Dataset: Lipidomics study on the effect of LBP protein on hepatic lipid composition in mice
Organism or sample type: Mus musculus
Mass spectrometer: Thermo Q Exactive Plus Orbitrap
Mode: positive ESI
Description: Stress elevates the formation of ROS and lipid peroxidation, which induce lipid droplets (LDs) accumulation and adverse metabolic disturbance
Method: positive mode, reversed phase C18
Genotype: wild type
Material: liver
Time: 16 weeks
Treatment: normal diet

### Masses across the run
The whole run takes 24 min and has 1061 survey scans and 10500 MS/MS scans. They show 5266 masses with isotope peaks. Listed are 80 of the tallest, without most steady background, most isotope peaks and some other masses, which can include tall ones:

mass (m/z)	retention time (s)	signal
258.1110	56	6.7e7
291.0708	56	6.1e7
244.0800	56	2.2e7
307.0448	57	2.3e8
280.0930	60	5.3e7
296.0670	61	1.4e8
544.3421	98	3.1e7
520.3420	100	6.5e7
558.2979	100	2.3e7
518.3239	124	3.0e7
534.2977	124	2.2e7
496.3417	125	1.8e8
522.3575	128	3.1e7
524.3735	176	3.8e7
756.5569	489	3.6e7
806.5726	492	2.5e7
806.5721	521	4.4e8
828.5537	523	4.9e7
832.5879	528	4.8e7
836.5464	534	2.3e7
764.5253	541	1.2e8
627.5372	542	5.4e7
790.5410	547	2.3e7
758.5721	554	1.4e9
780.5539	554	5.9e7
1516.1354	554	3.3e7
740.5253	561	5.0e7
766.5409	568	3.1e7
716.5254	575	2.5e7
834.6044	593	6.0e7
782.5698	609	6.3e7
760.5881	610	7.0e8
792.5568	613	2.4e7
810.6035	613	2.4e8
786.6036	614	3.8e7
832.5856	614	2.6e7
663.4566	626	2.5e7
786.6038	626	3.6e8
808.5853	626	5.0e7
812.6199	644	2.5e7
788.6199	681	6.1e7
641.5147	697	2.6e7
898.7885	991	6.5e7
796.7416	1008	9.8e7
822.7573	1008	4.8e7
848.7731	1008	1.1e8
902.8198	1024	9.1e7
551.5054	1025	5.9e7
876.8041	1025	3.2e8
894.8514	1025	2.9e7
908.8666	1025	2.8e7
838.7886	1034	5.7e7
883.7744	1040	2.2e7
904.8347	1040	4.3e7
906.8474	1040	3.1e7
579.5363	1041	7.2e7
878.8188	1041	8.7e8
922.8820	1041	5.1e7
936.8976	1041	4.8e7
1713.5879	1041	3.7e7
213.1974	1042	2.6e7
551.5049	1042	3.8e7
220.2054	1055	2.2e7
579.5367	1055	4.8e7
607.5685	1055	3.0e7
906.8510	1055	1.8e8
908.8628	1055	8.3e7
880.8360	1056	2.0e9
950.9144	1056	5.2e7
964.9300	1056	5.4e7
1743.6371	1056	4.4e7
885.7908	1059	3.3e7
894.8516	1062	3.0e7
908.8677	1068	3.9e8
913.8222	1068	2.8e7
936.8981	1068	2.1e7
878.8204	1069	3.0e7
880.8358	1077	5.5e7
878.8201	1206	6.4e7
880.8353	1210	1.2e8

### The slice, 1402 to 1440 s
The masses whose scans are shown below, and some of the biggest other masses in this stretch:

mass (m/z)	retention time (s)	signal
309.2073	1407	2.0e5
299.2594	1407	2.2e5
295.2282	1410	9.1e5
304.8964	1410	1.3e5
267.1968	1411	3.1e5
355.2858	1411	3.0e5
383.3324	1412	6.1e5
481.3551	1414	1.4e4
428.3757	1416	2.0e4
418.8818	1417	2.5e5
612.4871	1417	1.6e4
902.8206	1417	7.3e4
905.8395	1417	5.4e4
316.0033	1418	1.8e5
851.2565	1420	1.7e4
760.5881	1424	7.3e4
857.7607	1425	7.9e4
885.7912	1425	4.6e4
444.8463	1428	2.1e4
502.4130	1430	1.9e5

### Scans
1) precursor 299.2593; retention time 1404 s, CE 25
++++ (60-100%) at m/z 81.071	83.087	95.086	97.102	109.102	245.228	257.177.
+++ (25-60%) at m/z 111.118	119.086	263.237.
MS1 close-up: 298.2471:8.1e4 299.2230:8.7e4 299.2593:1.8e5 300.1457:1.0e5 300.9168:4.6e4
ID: C18H35O3+; most likely C18H34O3 as [M+H]+. No structure assigned. (p = 0.78) The spectrum may be mixed.
Possible structures for C18H34O3 [M+H]+ (probability):
  FA 18:1+1O, CCCCCCCCC1OC1CCCCCCCC(=O)O, p=0.07
  10-Oxooctadecanoic acid, CCCCCCCCC(=O)CCCCCCCCC(=O)O, p=0.05
  12-Oxooctadecanoic acid, CCCCCCC(=O)CCCCCCCCCCC(=O)O, p=0.04
  none of these, p=0.84
Peaks:
  245.228 C18H29+ loss of 3 H2O
  119.086 C9H11+
  111.118 C8H15+ loss of C10H20O3
  109.102 C8H13+ loss of C10H22O3
  97.102 C7H13+
  95.086 C7H11+
  83.087 C6H11+
  81.071 C6H9+

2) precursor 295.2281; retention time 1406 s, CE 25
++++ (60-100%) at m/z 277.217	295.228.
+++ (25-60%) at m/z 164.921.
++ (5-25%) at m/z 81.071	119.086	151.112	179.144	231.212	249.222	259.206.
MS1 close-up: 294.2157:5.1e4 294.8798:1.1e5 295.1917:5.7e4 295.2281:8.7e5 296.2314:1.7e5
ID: C18H31O3+; most likely C18H30O3 as [M+H]+. No structure assigned.

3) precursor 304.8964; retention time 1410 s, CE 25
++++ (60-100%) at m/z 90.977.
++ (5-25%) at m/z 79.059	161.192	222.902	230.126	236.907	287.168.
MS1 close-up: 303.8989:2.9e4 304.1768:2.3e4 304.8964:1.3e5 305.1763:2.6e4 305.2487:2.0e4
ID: Likely inorganic or metal-containing ion. A better scan would help confirm this. (p = 0.78)

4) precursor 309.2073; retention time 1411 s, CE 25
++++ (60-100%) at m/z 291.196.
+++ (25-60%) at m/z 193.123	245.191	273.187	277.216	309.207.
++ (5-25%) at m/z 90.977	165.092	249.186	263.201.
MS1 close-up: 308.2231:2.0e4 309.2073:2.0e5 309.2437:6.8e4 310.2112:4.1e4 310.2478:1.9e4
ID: Composition C18H29O4+; not identified further. (p = 0.98).
Peaks:
  309.207 precursor
  273.187 C18H25O2+ loss of 2 H2O
  249.186 C16H25O2+ loss of C2H4O2
  245.191 C17H25O+ loss of CH2O2 + H2O
  193.123 C12H17O2+ loss of C6H12O2
  165.092 C10H13O2+ loss of C8H16O2

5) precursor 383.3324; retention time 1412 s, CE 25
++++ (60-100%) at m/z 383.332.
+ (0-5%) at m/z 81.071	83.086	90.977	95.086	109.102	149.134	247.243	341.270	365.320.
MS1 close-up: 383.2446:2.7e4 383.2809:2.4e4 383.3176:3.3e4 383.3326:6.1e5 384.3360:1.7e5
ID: Composition C27H43O+; not identified further. A better scan would help confirm this. (p = 0.96).
Possible structures (probability):
  7-Oxocholesterol, CC(C)CCCC(C)C1CCC2C3C(=O)C=C4CC(O)CCC4(C)C3CCC12C as [M+H-H2O]+, p=0.08
  CC(C)CCCC(C)C1CCC2C3=CC=C4CC(O)CCC4(C)C3=CCC21C as [M+H]+, p=0.05
  CC(C)CCCC(C)C1CCC2C3C(C=O)=C4C=CCCC4(C)C3CCC12C as [M+H]+, p=0.04
  none of these, p=0.83
Peaks:
  383.332 precursor
  247.243 C18H31+ loss of C9H12O
  149.134 C11H17+
  109.102 C8H13+
  95.086 C7H11+
  83.086 C6H11+
  81.071 C6H9+

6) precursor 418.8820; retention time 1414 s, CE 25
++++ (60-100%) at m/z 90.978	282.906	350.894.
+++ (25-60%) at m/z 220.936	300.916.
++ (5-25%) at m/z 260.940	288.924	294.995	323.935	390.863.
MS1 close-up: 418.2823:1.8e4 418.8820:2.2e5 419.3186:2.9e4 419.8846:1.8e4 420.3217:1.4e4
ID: Likely inorganic or metal-containing ion. (p = 0.80)

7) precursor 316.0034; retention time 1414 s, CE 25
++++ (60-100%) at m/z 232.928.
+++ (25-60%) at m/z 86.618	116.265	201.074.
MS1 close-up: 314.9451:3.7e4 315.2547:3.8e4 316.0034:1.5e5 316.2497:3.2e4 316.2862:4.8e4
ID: Likely inorganic or metal-containing ion. A better scan would help confirm this. (p = 0.78)

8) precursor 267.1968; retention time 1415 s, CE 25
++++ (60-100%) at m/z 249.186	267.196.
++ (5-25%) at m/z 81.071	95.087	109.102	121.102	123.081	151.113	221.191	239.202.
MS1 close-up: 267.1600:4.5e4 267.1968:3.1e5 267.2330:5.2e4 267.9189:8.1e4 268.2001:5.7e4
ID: Mass differences fit CO to 239.202. Low-mass fragments fit 123.081 C8H11O+, 121.102 C9H13+, 109.102 C8H13+, 95.087 C7H11+, 81.071 C6H9+. No confident formula. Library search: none.

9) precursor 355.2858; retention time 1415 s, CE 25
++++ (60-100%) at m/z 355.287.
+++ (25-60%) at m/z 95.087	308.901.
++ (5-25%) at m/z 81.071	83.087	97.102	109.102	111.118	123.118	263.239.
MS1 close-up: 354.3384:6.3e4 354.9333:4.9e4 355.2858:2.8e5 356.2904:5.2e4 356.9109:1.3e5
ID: Composition C21H39O4+; not identified further. May be an in-source fragment. (p = 0.99).
Peaks:
  355.287 precursor
  263.239 C18H31O+ loss of C3H8O3
  123.118 C9H15+
  111.118 C8H15+
  109.102 C8H13+
  97.102 C7H13+
  95.087 C7H11+
  83.087 C6H11+
  81.071 C6H9+

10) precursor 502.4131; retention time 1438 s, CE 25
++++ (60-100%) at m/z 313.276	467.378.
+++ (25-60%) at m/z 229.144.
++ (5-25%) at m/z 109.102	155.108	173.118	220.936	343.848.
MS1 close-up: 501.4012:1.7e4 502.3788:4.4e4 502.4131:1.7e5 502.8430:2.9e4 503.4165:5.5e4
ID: Composition C28H56NO6+; not identified further. (p = 1.00). Likely class: Glycerolipids.
Peaks:
  467.378 C28H51O5+ loss of H2O + NH3
  313.276 C19H37O3+ loss of C9H19NO3
  229.144 C12H21O4+
  173.118 C9H17O3+
  155.108 C9H15O2+
  109.102 C8H13+

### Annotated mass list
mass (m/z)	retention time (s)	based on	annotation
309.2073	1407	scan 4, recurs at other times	C18H29O4+ (perhaps background, or a peak's tail)
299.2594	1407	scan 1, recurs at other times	probably C18H34O3 [M+H]+ (the spectrum may be mixed) (perhaps background, or a peak's tail)
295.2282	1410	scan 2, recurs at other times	probably C18H30O3 [M+H]+ (perhaps background, or a peak's tail)
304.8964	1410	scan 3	probably an inorganic or metal-containing ion
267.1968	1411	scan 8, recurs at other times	unknown (perhaps background, or a peak's tail)
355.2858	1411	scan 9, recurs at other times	C21H39O4+ (perhaps background, or a peak's tail)
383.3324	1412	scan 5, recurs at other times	probably C27H43O+ (perhaps background, or a peak's tail)
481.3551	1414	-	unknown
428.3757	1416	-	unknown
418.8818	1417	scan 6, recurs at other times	probably an inorganic or metal-containing ion (perhaps background, or a peak's tail)
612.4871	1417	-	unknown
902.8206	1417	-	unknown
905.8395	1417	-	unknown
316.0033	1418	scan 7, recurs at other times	probably an inorganic or metal-containing ion (perhaps background, or a peak's tail)
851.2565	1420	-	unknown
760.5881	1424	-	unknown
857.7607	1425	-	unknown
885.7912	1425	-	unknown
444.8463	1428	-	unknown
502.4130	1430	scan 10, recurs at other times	C28H56NO6+ (perhaps background, or a peak's tail)